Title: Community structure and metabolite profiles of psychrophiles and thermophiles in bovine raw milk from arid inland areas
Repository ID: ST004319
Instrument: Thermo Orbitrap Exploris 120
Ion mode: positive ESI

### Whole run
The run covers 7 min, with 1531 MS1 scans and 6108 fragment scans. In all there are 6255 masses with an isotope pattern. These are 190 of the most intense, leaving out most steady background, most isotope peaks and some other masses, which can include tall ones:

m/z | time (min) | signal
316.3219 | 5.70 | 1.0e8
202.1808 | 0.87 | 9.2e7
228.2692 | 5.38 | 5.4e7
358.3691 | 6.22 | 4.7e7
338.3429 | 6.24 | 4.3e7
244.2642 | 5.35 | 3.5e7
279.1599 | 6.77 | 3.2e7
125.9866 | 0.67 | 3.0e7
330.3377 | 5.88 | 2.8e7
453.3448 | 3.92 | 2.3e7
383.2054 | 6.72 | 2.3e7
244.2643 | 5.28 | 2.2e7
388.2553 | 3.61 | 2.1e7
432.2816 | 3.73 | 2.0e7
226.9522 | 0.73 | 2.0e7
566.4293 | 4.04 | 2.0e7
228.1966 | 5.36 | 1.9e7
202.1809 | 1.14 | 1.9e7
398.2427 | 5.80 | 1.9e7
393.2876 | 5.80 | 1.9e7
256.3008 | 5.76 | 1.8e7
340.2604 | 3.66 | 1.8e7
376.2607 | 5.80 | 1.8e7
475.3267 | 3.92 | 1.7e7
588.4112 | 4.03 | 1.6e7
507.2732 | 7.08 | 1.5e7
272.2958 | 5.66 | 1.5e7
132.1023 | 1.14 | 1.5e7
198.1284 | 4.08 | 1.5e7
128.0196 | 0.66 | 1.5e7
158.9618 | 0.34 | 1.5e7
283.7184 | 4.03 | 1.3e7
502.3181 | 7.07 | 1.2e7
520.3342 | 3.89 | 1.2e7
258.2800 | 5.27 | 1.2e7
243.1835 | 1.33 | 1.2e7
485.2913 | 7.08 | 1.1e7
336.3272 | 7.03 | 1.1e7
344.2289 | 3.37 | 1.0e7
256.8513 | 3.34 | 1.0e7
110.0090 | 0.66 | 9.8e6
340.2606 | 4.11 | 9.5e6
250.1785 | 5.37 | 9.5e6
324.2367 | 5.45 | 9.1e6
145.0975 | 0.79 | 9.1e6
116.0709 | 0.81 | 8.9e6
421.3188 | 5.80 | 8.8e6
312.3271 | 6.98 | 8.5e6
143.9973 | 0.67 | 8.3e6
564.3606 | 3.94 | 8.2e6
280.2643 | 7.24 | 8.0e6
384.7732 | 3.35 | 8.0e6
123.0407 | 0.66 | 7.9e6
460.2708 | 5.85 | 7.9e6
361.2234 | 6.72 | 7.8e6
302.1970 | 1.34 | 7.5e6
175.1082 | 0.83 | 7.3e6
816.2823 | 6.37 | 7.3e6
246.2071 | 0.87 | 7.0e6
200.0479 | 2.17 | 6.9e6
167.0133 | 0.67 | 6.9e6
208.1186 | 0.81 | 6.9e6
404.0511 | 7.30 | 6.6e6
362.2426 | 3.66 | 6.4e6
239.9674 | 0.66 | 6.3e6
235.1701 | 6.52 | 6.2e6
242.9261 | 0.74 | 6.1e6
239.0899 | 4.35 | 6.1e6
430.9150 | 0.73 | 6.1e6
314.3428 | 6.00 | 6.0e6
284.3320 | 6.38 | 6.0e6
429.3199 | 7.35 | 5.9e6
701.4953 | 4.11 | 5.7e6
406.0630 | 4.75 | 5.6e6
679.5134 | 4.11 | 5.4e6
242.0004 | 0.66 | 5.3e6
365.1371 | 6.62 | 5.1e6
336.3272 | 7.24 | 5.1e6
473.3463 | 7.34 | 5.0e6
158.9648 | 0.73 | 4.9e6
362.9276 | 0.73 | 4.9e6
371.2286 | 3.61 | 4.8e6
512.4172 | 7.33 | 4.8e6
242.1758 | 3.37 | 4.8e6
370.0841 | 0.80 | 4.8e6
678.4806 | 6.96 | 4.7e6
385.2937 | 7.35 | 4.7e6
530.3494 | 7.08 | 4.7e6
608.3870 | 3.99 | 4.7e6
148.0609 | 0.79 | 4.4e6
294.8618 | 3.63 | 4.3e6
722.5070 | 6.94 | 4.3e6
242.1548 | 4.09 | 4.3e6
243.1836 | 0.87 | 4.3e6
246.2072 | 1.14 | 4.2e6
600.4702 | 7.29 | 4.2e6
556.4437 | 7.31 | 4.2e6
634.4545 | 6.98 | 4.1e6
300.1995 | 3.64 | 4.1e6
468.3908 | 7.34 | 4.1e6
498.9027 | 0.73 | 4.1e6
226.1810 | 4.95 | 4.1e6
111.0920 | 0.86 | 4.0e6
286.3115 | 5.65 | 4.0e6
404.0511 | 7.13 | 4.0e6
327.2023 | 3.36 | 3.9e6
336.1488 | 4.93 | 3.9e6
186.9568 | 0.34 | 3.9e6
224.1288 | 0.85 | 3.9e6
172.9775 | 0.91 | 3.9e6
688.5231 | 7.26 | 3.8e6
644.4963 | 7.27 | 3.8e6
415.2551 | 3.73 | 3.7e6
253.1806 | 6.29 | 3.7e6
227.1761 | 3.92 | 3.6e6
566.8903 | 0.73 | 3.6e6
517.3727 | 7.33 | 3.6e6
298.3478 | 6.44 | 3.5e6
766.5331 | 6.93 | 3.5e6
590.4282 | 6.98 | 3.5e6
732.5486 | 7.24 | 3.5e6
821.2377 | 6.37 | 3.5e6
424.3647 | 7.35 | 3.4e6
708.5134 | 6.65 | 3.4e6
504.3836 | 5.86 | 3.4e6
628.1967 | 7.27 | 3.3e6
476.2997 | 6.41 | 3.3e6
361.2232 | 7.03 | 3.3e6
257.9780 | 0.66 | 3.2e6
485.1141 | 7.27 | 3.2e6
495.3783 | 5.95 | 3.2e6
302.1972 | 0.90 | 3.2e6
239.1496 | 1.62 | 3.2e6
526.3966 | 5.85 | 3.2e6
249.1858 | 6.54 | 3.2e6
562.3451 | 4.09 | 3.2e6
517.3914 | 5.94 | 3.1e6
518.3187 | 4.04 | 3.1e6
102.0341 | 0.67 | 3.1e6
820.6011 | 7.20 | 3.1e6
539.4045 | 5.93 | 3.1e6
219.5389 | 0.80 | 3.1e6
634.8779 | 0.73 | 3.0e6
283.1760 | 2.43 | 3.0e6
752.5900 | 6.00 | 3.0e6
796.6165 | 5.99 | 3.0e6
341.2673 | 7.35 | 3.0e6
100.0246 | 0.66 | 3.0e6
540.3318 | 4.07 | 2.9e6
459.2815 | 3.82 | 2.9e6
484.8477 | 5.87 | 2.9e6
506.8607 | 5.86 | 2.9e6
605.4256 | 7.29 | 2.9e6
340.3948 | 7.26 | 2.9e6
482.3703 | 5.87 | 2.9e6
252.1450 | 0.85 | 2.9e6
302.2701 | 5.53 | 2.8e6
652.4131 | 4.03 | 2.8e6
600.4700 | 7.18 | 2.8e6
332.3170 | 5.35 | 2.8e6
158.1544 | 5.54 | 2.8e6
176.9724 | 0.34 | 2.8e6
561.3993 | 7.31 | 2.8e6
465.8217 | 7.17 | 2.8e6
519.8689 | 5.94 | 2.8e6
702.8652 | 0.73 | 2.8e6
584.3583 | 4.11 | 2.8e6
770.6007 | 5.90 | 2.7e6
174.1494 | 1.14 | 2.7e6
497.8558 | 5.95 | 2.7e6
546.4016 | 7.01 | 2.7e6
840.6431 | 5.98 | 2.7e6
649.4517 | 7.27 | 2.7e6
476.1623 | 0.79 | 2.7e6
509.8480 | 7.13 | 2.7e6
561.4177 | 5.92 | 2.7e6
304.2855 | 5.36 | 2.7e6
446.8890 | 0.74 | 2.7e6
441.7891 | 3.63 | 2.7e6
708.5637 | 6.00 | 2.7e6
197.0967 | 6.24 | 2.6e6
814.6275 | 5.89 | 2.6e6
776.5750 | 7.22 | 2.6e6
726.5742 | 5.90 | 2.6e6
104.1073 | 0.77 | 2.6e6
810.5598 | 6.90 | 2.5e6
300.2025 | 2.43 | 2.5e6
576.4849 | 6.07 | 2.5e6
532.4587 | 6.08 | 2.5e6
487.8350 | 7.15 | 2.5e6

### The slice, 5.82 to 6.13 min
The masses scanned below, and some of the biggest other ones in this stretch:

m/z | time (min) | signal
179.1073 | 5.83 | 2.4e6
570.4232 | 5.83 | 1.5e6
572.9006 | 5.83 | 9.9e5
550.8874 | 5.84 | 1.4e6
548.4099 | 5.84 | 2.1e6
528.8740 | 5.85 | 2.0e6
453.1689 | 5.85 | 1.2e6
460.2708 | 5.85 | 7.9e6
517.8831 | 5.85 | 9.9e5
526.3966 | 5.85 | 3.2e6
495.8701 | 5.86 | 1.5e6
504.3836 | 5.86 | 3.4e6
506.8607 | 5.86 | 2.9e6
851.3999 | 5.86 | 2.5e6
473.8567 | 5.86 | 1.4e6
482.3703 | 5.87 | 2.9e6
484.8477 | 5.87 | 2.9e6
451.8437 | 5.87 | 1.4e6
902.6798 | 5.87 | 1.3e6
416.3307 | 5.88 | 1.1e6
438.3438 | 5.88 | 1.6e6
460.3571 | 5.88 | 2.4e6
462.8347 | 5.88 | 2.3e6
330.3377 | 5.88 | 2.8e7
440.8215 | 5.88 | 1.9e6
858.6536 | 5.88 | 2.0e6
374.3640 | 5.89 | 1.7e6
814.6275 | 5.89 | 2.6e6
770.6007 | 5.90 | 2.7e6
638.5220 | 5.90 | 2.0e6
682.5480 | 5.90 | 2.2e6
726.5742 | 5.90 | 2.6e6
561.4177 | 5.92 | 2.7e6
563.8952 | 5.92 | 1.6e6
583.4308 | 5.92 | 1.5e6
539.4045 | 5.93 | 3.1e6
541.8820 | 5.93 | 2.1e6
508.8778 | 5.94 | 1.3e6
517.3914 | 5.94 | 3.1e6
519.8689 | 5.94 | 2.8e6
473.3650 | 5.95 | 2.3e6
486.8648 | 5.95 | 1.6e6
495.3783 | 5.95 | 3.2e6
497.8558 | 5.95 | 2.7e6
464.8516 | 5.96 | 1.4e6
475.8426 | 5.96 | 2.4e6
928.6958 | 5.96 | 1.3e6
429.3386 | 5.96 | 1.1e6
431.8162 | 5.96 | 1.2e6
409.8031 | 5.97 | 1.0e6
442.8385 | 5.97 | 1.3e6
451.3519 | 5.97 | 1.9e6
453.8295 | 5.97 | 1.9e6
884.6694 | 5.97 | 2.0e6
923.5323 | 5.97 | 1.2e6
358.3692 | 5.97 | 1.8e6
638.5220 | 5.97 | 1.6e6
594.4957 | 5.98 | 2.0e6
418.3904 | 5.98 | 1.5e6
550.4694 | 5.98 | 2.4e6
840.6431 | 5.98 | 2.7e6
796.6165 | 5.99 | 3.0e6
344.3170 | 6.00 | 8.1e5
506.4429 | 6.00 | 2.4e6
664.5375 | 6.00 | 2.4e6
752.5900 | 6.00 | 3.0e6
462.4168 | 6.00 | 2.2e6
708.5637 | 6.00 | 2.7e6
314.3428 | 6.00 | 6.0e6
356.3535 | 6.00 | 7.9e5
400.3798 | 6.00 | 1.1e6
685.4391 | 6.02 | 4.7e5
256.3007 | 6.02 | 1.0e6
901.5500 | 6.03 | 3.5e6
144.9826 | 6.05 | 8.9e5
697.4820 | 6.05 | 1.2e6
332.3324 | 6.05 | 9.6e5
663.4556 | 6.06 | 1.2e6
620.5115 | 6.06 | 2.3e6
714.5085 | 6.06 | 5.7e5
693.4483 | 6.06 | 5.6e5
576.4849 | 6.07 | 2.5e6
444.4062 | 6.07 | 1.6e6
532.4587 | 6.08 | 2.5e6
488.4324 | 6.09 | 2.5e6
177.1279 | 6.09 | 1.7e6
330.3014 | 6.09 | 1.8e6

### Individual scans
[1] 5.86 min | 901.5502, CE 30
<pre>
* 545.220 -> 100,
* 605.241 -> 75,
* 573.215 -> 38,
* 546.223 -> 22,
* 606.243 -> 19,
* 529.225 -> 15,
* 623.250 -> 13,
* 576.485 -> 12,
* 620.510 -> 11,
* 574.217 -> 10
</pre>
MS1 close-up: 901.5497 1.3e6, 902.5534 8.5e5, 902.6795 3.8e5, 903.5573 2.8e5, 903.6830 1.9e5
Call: Ion C55H73N4O7+, likely [M+H]+ of C55H72N4O7; structure open.
Peak assignments:
  623.250 C35H35N4O7+
  605.241 C35H33N4O6+
  573.215 C34H29N4O5+
  545.220 C33H29N4O4+

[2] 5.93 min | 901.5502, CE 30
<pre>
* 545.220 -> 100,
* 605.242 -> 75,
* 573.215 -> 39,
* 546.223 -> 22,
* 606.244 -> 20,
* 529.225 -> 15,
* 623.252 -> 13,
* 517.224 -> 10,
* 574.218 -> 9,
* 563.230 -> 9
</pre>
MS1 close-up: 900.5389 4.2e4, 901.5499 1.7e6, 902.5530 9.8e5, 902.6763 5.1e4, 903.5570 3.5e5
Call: Ion C55H73N4O7+, likely [M+H]+ of C55H72N4O7; structure open. Likely class: Tetrapyrroles and derivatives.
Peak assignments:
  623.252 C35H35N4O7+
  605.242 C35H33N4O6+
  573.215 C34H29N4O5+
  563.230 C33H31N4O5+
  545.220 C33H29N4O4+

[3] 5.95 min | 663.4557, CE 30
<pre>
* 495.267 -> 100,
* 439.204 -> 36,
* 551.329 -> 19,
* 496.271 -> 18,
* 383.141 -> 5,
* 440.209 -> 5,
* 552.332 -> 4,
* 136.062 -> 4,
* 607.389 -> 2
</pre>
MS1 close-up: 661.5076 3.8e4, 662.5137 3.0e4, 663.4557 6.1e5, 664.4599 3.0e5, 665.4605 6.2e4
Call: [M+H]+ of C42H63O4P, probably Tris(2,4-di-tert-butylphenyl)phosphate, CC(C)(C)c1ccc(OP(=O)(Oc2ccc(C(C)(C)C)cc2C(C)(C)C)Oc2ccc(C(C)(C)C)cc2C(C)(C)C)c(C(C)(C)C)c1.
Peak assignments:
  551.329 C34H48O4P+ (C8H16 lost)
  495.267 C30H40O4P+ (C12H24 lost)
  439.204 C26H32O4P+
  383.141 C22H24O4P+
Ranked candidates for C42H63O4P [M+H]+:
  Tris(2,4-di-tert-butylphenyl)phosphate, CC(C)(C)c1ccc(OP(=O)(Oc2ccc(C(C)(C)C)cc2C(C)(C)C)Oc2ccc(C(C)(C)C)cc2C(C)(C)C)c(C(C)(C)C)c1 83%
  other 17%

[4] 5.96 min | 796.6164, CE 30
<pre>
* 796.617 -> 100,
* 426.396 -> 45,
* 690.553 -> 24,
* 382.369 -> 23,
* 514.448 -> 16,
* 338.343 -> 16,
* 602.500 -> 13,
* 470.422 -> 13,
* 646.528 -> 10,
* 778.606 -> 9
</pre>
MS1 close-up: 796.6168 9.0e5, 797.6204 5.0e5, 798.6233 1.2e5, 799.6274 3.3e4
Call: Mass differences fit H2O to 778.606. No formula scored well. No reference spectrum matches.

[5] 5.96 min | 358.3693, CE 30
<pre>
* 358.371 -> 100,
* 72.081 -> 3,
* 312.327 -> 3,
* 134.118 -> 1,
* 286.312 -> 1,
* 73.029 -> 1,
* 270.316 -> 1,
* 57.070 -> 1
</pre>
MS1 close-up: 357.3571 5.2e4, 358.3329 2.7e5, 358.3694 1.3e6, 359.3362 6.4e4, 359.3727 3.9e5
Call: Ion formula C22H48NO2+; adduct and structure open.
Peak assignments:
  358.371 C22H48NO2+ (precursor)
  312.327 C20H42NO+ (C2H6O lost)
  286.312 C18H40NO+ (C4H8O lost)
  270.316 C18H40N+ (C4H8O2 lost)
  134.118 C6H16NO2+
  73.029 C3H5O2+
  72.081 C4H10N+
  57.070 C4H9+

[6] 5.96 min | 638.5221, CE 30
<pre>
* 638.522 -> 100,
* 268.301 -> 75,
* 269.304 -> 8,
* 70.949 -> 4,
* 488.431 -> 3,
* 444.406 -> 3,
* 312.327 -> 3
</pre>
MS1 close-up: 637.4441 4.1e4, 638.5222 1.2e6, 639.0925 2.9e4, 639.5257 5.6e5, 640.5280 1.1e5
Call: Formula candidates: C34H72NO9+, score 0.86. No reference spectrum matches.

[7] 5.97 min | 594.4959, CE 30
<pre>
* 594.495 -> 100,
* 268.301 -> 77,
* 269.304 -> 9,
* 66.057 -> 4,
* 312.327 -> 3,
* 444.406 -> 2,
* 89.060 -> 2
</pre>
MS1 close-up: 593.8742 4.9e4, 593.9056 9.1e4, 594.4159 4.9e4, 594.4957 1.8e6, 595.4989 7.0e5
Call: Formula candidates: C32H68NO8+, score 0.79. Assuming C32H68NO8+: assigned ions: 312.327 C20H42NO+, 268.301 C18H38N+. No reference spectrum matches.

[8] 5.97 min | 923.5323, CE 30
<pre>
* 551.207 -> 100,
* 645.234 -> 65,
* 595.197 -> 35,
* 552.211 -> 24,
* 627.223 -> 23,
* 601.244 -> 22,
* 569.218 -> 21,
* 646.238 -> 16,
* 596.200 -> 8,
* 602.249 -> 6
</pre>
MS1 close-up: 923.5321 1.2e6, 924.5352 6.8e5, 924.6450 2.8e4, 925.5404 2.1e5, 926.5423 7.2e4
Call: Tentative composition C55H72N4NaO7+.
Peak assignments:
  645.234 C35H34N4NaO7+
  627.223 C35H32N4NaO6+
  601.244 C34H34N4NaO5+
  595.197 C34H28N4NaO5+
  569.218 C33H30N4NaO4+

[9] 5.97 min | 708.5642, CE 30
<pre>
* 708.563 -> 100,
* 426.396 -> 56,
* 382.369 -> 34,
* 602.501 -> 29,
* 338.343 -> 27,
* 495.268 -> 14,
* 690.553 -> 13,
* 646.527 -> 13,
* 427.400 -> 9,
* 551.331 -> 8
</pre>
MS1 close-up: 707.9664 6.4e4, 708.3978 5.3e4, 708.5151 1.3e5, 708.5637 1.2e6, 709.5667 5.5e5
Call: Mass differences fit H2O to 690.553. Formula candidates: C38H78NO10+, score 0.90. If right, neutral C38H77NO10, [M+H]+. Assuming C38H78NO10+: peaks explained: 690.553 C38H76NO9+, 646.527 C36H72NO8+, 602.501 C34H68NO7+, 426.396 C26H52NO3+, 382.369 C24H48NO2+, 338.343 C22H44NO+. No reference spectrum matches.

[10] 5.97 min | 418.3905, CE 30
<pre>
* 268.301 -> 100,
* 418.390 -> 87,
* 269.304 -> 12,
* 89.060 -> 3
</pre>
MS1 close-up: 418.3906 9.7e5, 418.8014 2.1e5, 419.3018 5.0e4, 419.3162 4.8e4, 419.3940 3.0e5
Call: Tentative composition C24H52NO4+.
Peak assignments:
  418.390 C24H52NO4+ (precursor)
  268.301 C18H38N+ (C6H14O4 lost)

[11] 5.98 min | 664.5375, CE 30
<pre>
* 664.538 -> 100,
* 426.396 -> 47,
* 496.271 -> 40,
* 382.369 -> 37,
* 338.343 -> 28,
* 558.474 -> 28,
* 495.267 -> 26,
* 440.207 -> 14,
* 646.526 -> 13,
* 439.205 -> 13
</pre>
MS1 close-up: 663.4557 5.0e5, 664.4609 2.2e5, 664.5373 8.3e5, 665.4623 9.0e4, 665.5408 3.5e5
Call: Mass differences fit H2O to 646.526. No formula scored well. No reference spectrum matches.

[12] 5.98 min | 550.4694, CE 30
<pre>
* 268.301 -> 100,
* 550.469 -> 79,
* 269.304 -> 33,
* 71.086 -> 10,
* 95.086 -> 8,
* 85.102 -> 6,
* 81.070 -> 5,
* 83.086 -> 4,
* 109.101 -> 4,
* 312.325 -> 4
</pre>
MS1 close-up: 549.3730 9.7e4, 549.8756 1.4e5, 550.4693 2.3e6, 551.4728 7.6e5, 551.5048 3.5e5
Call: Tentative composition C30H64NO7+. This ion alone may not settle the call.
Peak assignments:
  550.469 C30H64NO7+ (precursor)
  268.301 C18H38N+
  95.086 C7H11+
  85.102 C6H13+
  81.070 C6H9+
  71.086 C5H11+

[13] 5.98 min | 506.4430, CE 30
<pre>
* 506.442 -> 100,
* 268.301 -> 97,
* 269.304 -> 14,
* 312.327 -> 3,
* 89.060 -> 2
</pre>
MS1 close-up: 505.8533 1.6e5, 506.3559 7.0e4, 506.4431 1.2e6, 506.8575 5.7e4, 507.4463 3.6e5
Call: Formula candidates: C28H60NO6+, score 0.86. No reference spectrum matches.

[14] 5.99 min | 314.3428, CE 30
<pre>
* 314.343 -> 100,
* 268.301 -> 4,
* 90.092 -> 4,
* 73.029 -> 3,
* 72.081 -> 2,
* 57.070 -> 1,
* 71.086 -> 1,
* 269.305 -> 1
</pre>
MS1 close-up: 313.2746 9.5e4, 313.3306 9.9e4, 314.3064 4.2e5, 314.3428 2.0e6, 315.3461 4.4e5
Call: Ion formula C20H44NO+; adduct and structure open. Likely class: Organonitrogen compounds.
Peak assignments:
  314.343 C20H44NO+ (precursor)
  268.301 C18H38N+ (C2H6O lost)
  90.092 C4H12NO+
  72.081 C4H10N+
  71.086 C5H11+
  57.070 C4H9+
Ranked candidates for C20H44NO [M]+:
  hexadecyl-(2-hydroxyethyl)-dimethylazanium, CCCCCCCCCCCCCCCC[N+](C)(C)CCO 12%
  other 88%

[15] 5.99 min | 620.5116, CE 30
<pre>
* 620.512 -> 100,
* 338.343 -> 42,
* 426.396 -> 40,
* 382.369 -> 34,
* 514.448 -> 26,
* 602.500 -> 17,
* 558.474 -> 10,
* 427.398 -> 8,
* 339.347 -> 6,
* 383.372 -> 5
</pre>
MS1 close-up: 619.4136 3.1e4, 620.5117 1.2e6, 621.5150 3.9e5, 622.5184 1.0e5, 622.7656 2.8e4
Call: Tentative composition C34H70NO8+. The call may need more than this one scan.
Peak assignments:
  620.512 C34H70NO8+ (precursor)
  602.500 C34H68NO7+ (H2O lost)
  558.474 C32H64NO6+ (C2H6O2 lost)
  514.448 C30H60NO5+ (C4H10O3 lost)
  426.396 C26H52NO3+ (C8H18O5 lost)
  382.369 C24H48NO2+
  338.343 C22H44NO+

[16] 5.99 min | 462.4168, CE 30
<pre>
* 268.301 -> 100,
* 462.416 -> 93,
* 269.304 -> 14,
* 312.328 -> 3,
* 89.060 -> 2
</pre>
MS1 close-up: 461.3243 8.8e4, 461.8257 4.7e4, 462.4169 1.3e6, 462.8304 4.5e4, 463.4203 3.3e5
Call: Tentative composition C26H56NO5+. This ion alone may not settle the call.
Peak assignments:
  462.416 C26H56NO5+ (precursor)
  268.301 C18H38N+ (C8H18O5 lost)

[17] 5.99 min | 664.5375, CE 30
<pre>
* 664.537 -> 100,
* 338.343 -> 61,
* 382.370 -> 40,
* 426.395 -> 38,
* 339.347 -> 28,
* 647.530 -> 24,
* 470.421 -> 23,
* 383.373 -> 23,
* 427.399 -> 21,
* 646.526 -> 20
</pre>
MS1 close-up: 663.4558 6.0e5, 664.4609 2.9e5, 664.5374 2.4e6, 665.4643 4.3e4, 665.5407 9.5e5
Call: Mass differences fit H2O to 646.526. Formula candidates: C36H74NO9+, score 0.94. If right, neutral C36H73NO9, [M+H]+. Assuming C36H74NO9+: assigned product ions: 646.526 C36H72NO8+, 470.421 C28H56NO4+, 426.395 C26H52NO3+, 382.370 C24H48NO2+, 338.343 C22H44NO+. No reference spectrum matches.

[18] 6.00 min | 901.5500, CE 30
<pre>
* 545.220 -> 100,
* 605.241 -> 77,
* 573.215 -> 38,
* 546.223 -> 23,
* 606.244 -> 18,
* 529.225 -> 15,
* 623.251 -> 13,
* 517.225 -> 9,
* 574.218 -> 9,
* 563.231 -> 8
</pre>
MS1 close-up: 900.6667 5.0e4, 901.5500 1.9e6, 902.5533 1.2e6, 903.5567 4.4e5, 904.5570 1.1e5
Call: Ion C55H73N4O7+, likely [M+H]+ of C55H72N4O7; structure open.
Peak assignments:
  623.251 C35H35N4O7+
  605.241 C35H33N4O6+
  573.215 C34H29N4O5+
  563.231 C33H31N4O5+
  545.220 C33H29N4O4+

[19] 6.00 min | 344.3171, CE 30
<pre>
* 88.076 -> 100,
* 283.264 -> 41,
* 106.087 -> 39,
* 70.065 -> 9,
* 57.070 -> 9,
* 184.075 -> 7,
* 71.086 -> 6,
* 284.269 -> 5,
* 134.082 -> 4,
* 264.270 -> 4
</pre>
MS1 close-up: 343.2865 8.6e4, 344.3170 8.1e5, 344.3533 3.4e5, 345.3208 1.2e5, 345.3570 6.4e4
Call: [M+H]+ of C20H41NO3; a weak lead is N,N-bis(2-hydroxyethyl)hexadecanamide, CCCCCCCCCCCCCCCC(=O)N(CCO)CCO or something close to it. Likely class: Fatty Acyls.
Peak assignments:
  283.264 C18H35O2+ (C2H7NO lost)
  106.087 C4H12NO2+
  88.076 C4H10NO+
  71.086 C5H11+
  70.065 C4H8N+
  57.070 C4H9+

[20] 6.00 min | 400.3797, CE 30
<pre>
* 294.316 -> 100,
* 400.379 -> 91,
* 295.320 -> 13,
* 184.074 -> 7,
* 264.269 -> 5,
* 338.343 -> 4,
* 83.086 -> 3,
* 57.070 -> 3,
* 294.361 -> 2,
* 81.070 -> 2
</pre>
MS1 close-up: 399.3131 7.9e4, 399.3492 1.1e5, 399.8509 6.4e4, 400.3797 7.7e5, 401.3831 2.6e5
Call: Tentative composition C24H50NO3+.
Peak assignments:
  400.379 C24H50NO3+ (precursor)
  338.343 C22H44NO+ (C2H6O2 lost)
  294.316 C20H40N+ (C4H10O3 lost)

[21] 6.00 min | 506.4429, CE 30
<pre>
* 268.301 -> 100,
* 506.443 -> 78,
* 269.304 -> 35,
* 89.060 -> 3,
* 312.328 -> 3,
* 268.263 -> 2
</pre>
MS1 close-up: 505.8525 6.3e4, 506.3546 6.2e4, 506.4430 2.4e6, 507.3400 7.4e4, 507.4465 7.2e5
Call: Tentative composition C28H60NO6+. This ion alone may not settle the call.
Peak assignments:
  506.443 C28H60NO6+ (precursor)
  268.301 C18H38N+

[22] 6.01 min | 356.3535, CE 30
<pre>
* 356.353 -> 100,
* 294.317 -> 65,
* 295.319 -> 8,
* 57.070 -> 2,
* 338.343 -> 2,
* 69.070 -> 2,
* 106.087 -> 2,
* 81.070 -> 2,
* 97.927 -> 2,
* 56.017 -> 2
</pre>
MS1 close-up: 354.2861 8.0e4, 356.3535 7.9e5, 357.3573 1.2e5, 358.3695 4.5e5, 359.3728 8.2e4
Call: Ion C22H46NO2+, likely [M+H]+ of C22H45NO2; structure open.
Peak assignments:
  356.353 C22H46NO2+ (precursor)
  294.317 C20H40N+ (C2H6O2 lost)
Ranked candidates for C22H45NO2 [M+H]+:
  n-oleyldiethanolamine, CCCCCCCCC=CCCCCCCCCN(CCO)CCO 11%
  2-[2-[[(Z)-octadec-9-enyl]amino]ethoxy]ethanol, CCCCCCCCC=CCCCCCCCCNCCOCCO 3%
  other 86%

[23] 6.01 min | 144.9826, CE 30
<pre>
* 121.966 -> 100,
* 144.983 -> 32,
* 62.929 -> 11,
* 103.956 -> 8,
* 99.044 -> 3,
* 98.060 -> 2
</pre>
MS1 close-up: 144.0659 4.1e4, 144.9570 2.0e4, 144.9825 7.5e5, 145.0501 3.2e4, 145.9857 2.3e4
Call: Reads as inorganic or metal-containing ion.

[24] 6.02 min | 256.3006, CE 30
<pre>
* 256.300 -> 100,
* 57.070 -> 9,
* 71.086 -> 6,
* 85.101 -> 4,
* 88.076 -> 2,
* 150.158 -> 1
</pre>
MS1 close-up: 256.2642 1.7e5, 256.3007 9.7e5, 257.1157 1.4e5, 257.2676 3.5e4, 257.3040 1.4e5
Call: Ion formula C17H38N+; adduct and structure open. Likely class: Organonitrogen compounds.
Peak assignments:
  256.300 C17H38N+ (precursor)
  85.101 C6H13+ (C11H25N lost)
  71.086 C5H11+ (C12H27N lost)
  57.070 C4H9+ (C13H29N lost)

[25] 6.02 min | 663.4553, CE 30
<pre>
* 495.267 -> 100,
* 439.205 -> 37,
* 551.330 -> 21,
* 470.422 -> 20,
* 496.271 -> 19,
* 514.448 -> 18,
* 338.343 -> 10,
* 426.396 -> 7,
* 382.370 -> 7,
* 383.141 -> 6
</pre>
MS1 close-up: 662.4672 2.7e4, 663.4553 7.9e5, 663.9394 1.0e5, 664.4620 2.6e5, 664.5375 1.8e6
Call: [M+H]+ of C42H63O4P, probably Tris(2,4-di-tert-butylphenyl)phosphate, CC(C)(C)c1ccc(OP(=O)(Oc2ccc(C(C)(C)C)cc2C(C)(C)C)Oc2ccc(C(C)(C)C)cc2C(C)(C)C)c(C(C)(C)C)c1.
Peak assignments:
  551.330 C34H48O4P+ (C8H16 lost)
  495.267 C30H40O4P+ (C12H24 lost)
  439.205 C26H32O4P+
  383.141 C22H24O4P+
Ranked candidates for C42H63O4P [M+H]+:
  Tris(2,4-di-tert-butylphenyl)phosphate, CC(C)(C)c1ccc(OP(=O)(Oc2ccc(C(C)(C)C)cc2C(C)(C)C)Oc2ccc(C(C)(C)C)cc2C(C)(C)C)c(C(C)(C)C)c1 79%
  other 21%

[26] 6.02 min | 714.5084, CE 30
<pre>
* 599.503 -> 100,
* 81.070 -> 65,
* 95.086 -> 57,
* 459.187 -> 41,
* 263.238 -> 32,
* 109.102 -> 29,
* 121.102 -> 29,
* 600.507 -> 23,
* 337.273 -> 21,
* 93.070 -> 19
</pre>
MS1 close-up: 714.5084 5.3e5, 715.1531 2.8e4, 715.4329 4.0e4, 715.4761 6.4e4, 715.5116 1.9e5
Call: Tentative composition C39H73NO8P+. Likely class: Glycerophospholipids.
Peak assignments:
  263.238 C18H31O+
  121.102 C9H13+
  109.102 C8H13+
  95.086 C7H11+
  93.070 C7H9+
  81.070 C6H9+

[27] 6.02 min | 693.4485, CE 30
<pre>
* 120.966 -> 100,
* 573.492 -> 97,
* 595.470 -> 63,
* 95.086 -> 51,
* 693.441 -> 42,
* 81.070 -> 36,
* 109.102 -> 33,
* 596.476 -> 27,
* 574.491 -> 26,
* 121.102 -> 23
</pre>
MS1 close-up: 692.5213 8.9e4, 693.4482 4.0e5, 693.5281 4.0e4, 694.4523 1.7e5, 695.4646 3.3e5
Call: Ion formula C37H67NaO8P+; adduct and structure open. Likely class: Glycerophospholipids.
Peak assignments:
  693.441 C37H67NaO8P+ (precursor)
  595.470 C37H64NaO4+ (H3PO4 lost)
  121.102 C9H13+
  109.102 C8H13+
  95.086 C7H11+
  81.070 C6H9+

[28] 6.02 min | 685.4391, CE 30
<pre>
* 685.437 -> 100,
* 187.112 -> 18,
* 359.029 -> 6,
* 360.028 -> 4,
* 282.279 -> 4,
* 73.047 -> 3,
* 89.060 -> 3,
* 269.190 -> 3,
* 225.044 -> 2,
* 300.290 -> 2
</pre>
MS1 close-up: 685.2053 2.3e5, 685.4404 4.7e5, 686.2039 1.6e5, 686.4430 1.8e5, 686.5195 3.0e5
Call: Reads as siloxane background ion. The spectrum may be mixed.

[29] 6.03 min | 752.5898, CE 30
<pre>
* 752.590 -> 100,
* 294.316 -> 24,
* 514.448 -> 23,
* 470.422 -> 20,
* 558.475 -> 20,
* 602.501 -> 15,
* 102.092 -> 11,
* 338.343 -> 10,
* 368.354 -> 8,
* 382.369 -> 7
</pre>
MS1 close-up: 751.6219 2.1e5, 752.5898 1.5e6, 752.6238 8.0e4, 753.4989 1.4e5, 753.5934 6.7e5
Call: Tentative composition C40H82NO11+. The call may need more than this one scan.
Peak assignments:
  752.590 C40H82NO11+ (precursor)
  602.501 C34H68NO7+ (C6H14O4 lost)
  558.475 C32H64NO6+ (C8H18O5 lost)
  514.448 C30H60NO5+
  470.422 C28H56NO4+
  382.369 C24H48NO2+
  368.354 C23H46NO2+
  338.343 C22H44NO+
  294.316 C20H40N+

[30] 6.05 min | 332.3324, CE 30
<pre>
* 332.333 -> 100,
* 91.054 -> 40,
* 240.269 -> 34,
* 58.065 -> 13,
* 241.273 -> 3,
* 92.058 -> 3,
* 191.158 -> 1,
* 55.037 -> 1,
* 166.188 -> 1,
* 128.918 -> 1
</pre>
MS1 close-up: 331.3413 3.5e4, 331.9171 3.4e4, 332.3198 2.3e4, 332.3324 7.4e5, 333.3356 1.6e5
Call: [M]+ of C23H42N: Benzyl-dimethyl-tetradecylammonium, CCCCCCCCCCCCCC[N+](C)(C)Cc1ccccc1, or an isomer much like it. Likely class: Benzene and substituted derivatives.
Peak assignments:
  332.333 C23H42N+ (precursor)
  240.269 C16H34N+ (C7H8 lost)
  91.054 C7H7+
  58.065 C3H8N+

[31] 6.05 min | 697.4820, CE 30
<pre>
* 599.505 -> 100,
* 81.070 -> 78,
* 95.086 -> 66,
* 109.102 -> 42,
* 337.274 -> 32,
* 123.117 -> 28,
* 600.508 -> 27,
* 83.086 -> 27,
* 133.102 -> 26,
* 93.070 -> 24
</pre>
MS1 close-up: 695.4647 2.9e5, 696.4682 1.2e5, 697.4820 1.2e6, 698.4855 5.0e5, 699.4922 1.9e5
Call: Tentatively the lipid PA 36:4 (C39H69O8P, [M+H]+).
Peak assignments:
  599.505 C39H67O4+ (H3PO4 lost)
  337.274 C21H37O3+
  133.102 C10H13+
  123.117 C9H15+
  109.102 C8H13+
  95.086 C7H11+
  93.070 C7H9+
  83.086 C6H11+
  81.070 C6H9+

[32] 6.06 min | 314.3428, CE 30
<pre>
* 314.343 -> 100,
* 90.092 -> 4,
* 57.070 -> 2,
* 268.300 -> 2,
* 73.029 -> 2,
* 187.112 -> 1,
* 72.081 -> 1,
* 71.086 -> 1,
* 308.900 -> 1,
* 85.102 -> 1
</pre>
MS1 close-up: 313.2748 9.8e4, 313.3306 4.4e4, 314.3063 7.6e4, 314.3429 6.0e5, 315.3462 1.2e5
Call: Ion formula C20H44NO+; adduct and structure open. Likely class: Organonitrogen compounds.
Peak assignments:
  314.343 C20H44NO+ (precursor)
  268.300 C18H38N+ (C2H6O lost)
  90.092 C4H12NO+
  85.102 C6H13+
  72.081 C4H10N+
  71.086 C5H11+
  57.070 C4H9+
Ranked candidates for C20H44NO [M]+:
  hexadecyl-(2-hydroxyethyl)-dimethylazanium, CCCCCCCCCCCCCCCC[N+](C)(C)CCO 12%
  other 88%

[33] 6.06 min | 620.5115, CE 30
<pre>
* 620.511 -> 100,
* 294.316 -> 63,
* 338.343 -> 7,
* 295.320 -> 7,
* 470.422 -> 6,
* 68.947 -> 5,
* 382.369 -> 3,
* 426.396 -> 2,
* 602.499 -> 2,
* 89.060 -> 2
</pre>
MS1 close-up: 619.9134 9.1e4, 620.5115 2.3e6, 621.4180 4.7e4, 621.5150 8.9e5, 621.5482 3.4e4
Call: Level 4: C34H69NO8 | [M+H]+.
Peak assignments:
  620.511 C34H70NO8+ (precursor)
  470.422 C28H56NO4+ (C6H14O4 lost)
  382.369 C24H48NO2+
  338.343 C22H44NO+
  294.316 C20H40N+

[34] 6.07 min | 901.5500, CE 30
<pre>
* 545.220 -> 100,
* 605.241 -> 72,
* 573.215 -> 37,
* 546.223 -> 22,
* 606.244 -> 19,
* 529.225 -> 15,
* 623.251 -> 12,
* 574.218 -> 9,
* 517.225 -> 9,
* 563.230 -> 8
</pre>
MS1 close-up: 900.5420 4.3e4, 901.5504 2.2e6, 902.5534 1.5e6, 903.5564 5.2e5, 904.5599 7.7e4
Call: Ion C55H73N4O7+, likely [M+H]+ of C55H72N4O7; structure open. Likely class: Tetrapyrroles and derivatives.
Peak assignments:
  623.251 C35H35N4O7+
  605.241 C35H33N4O6+
  573.215 C34H29N4O5+
  563.230 C33H31N4O5+
  545.220 C33H29N4O4+
  517.225 C32H29N4O3+

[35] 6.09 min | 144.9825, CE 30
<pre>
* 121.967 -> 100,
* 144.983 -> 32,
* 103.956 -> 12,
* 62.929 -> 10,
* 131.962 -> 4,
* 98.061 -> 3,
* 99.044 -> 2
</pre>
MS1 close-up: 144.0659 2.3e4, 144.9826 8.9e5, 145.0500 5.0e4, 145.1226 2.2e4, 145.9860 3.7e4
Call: Reads as inorganic or metal-containing ion.

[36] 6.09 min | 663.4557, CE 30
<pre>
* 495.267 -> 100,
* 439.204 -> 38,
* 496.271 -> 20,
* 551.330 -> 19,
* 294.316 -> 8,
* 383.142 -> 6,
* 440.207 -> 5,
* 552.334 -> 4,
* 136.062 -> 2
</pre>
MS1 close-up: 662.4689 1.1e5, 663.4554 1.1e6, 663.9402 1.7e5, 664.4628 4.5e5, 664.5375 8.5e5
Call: [M+H]+ of C42H63O4P, probably Tris(2,4-di-tert-butylphenyl)phosphate, CC(C)(C)c1ccc(OP(=O)(Oc2ccc(C(C)(C)C)cc2C(C)(C)C)Oc2ccc(C(C)(C)C)cc2C(C)(C)C)c(C(C)(C)C)c1. Likely class: Organic phosphoric acids and derivatives.
Peak assignments:
  551.330 C34H48O4P+ (C8H16 lost)
  495.267 C30H40O4P+ (C12H24 lost)
  439.204 C26H32O4P+
  383.142 C22H24O4P+
Ranked candidates for C42H63O4P [M+H]+:
  Tris(2,4-di-tert-butylphenyl)phosphate, CC(C)(C)c1ccc(OP(=O)(Oc2ccc(C(C)(C)C)cc2C(C)(C)C)Oc2ccc(C(C)(C)C)cc2C(C)(C)C)c(C(C)(C)C)c1 82%
  other 18%

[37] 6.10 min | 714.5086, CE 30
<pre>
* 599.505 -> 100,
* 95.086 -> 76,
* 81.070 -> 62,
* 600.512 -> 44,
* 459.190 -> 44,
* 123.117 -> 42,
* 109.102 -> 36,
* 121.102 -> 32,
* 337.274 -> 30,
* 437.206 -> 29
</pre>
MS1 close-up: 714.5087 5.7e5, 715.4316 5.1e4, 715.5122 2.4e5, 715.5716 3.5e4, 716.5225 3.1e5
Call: Tentative composition C39H73NO8P+. Likely class: Glycerophospholipids.
Peak assignments:
  337.274 C21H37O3+
  123.117 C9H15+
  121.102 C9H13+
  109.102 C8H13+
  95.086 C7H11+
  81.070 C6H9+

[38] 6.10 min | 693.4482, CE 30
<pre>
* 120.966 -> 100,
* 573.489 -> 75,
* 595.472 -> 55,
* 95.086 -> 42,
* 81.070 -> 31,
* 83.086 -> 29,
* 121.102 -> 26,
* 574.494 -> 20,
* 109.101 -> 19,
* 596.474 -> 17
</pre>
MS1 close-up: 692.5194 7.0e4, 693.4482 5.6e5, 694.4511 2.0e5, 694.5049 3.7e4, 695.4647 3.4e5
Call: Ion formula C37H67NaO8P+; adduct and structure open. Likely class: Glycerophospholipids.
Peak assignments:
  595.472 C37H64NaO4+ (H3PO4 lost)
  121.102 C9H13+
  109.101 C8H13+
  95.086 C7H11+
  83.086 C6H11+
  81.070 C6H9+

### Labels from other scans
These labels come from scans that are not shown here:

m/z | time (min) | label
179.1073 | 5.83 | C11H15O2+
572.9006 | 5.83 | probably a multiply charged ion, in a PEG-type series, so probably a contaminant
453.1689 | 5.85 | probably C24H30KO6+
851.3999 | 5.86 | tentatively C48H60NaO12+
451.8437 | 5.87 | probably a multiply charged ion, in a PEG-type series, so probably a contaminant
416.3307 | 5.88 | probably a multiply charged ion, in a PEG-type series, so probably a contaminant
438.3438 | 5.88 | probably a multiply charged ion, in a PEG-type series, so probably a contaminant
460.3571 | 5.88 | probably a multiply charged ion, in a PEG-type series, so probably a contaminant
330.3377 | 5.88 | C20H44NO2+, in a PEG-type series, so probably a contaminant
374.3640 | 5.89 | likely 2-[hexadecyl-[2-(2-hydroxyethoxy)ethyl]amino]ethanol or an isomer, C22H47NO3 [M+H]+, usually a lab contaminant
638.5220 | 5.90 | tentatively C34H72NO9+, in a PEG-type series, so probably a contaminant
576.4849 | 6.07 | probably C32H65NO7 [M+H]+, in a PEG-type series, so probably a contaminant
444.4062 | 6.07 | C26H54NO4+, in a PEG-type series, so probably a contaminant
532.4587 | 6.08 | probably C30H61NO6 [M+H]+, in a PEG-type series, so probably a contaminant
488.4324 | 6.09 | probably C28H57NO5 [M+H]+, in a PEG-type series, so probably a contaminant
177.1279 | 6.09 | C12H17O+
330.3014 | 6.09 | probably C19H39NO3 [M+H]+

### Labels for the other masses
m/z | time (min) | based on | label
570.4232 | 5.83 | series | likely an ethoxylated polymer, one of a series 44.026 Da apart in neutral mass
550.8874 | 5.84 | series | likely an ethoxylated polymer, one of a series 44.026 Da apart in neutral mass
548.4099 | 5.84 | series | likely an ethoxylated polymer, one of a series 44.026 Da apart in neutral mass
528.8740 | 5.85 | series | likely an ethoxylated polymer, one of a series 44.026 Da apart in neutral mass
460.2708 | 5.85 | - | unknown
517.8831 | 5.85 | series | likely an ethoxylated polymer, one of a series 44.026 Da apart in neutral mass
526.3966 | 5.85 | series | likely an ethoxylated polymer, one of a series 44.026 Da apart in neutral mass
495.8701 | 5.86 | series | likely an ethoxylated polymer, one of a series 44.026 Da apart in neutral mass
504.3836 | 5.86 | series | likely an ethoxylated polymer, one of a series 44.026 Da apart in neutral mass
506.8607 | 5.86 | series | likely an ethoxylated polymer, one of a series 44.026 Da apart in neutral mass
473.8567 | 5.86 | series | likely an ethoxylated polymer, one of a series 44.026 Da apart in neutral mass
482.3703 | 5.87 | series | likely an ethoxylated polymer, one of a series 44.026 Da apart in neutral mass
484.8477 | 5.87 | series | likely an ethoxylated polymer, one of a series 44.026 Da apart in neutral mass
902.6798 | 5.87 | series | likely an ethoxylated polymer, one of a series 44.026 Da apart in neutral mass
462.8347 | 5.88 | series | likely an ethoxylated polymer, one of a series 44.026 Da apart in neutral mass
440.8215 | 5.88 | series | likely an ethoxylated polymer, one of a series 44.026 Da apart in neutral mass
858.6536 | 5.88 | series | likely an ethoxylated polymer, one of a series 44.026 Da apart in neutral mass
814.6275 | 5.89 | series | likely an ethoxylated polymer, one of a series 44.026 Da apart in neutral mass
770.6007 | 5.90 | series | likely an ethoxylated polymer, one of a series 44.026 Da apart in neutral mass
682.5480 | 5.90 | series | likely an ethoxylated polymer, one of a series 44.026 Da apart in neutral mass
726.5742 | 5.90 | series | likely an ethoxylated polymer, one of a series 44.026 Da apart in neutral mass
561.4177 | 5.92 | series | likely an ethoxylated polymer, one of a series 44.026 Da apart in neutral mass
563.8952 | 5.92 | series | likely an ethoxylated polymer, one of a series 44.026 Da apart in neutral mass
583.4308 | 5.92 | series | likely an ethoxylated polymer, one of a series 44.026 Da apart in neutral mass
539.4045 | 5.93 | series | likely an ethoxylated polymer, one of a series 44.026 Da apart in neutral mass
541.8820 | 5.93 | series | likely an ethoxylated polymer, one of a series 44.026 Da apart in neutral mass
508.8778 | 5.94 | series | likely an ethoxylated polymer, one of a series 44.026 Da apart in neutral mass
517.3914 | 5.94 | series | likely an ethoxylated polymer, one of a series 44.026 Da apart in neutral mass
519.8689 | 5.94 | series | likely an ethoxylated polymer, one of a series 44.026 Da apart in neutral mass
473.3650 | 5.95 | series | likely an ethoxylated polymer, one of a series 44.026 Da apart in neutral mass
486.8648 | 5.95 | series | likely an ethoxylated polymer, one of a series 44.026 Da apart in neutral mass
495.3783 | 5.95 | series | likely an ethoxylated polymer, one of a series 44.026 Da apart in neutral mass
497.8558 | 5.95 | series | likely an ethoxylated polymer, one of a series 44.026 Da apart in neutral mass
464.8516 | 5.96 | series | likely an ethoxylated polymer, one of a series 44.026 Da apart in neutral mass
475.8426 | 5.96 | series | likely an ethoxylated polymer, one of a series 44.026 Da apart in neutral mass
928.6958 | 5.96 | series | likely an ethoxylated polymer, one of a series 44.026 Da apart in neutral mass
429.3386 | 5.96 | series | likely an ethoxylated polymer, one of a series 44.026 Da apart in neutral mass
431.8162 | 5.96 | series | likely an ethoxylated polymer, one of a series 44.026 Da apart in neutral mass
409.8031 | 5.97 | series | likely an ethoxylated polymer, one of a series 44.026 Da apart in neutral mass
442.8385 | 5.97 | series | likely an ethoxylated polymer, one of a series 44.026 Da apart in neutral mass
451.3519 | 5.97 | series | likely an ethoxylated polymer, one of a series 44.026 Da apart in neutral mass
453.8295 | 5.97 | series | likely an ethoxylated polymer, one of a series 44.026 Da apart in neutral mass
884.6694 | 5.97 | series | likely an ethoxylated polymer, one of a series 44.026 Da apart in neutral mass
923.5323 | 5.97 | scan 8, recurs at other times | tentatively C55H72N4NaO7+ (perhaps background, or a peak's tail)
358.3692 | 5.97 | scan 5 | C22H48NO2+, in a PEG-type series, so probably a contaminant
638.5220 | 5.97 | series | likely an ethoxylated polymer, one of a series 44.026 Da apart in neutral mass
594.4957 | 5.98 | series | likely an ethoxylated polymer, one of a series 44.026 Da apart in neutral mass
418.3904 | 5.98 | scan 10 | tentatively C24H52NO4+, in a PEG-type series, so probably a contaminant
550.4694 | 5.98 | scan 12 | tentatively C30H64NO7+, in a PEG-type series, so probably a contaminant
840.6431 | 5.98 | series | likely an ethoxylated polymer, one of a series 44.026 Da apart in neutral mass
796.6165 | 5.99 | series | likely an ethoxylated polymer, one of a series 44.026 Da apart in neutral mass
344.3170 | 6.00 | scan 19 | tentatively N,N-bis(2-hydroxyethyl)hexadecanamide or an isomer, C20H41NO3 [M+H]+, usually a lab contaminant
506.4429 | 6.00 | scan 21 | tentatively C28H60NO6+, in a PEG-type series, so probably a contaminant
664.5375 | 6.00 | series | likely an ethoxylated polymer, one of a series 44.026 Da apart in neutral mass
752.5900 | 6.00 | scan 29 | tentatively C40H82NO11+, in a PEG-type series, so probably a contaminant
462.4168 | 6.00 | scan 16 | tentatively C26H56NO5+, in a PEG-type series, so probably a contaminant
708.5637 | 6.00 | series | likely an ethoxylated polymer, one of a series 44.026 Da apart in neutral mass
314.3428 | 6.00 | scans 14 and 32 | C20H44NO+, in a PEG-type series, so probably a contaminant
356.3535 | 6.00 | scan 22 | probably C22H45NO2 [M+H]+, in a PEG-type series, so probably a contaminant
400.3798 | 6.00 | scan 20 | tentatively C24H50NO3+, in a PEG-type series, so probably a contaminant
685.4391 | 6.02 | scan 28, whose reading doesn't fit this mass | unknown
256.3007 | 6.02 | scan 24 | C17H38N+
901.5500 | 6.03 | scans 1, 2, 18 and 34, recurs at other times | probably C55H72N4O7 [M+H]+ (perhaps background, or a peak's tail)
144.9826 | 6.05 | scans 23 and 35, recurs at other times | probably an inorganic or metal-containing ion (perhaps background, or a peak's tail)
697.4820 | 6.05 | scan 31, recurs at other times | tentatively PA 36:4, C39H69O8P [M+H]+ (perhaps background, or a peak's tail)
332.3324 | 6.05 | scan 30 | Benzyl-dimethyl-tetradecylammonium or an isomer, C23H42N [M]+, usually a lab contaminant
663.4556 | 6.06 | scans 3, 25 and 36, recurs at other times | likely Tris(2,4-di-tert-butylphenyl)phosphate, C42H63O4P [M+H]+, usually a lab contaminant (perhaps background, or a peak's tail)
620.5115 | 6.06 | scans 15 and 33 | probably C34H69NO8 [M+H]+, in a PEG-type series, so probably a contaminant
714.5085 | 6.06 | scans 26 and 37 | tentatively C39H73NO8P+
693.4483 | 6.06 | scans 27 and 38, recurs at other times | C37H67NaO8P+ (perhaps background, or a peak's tail)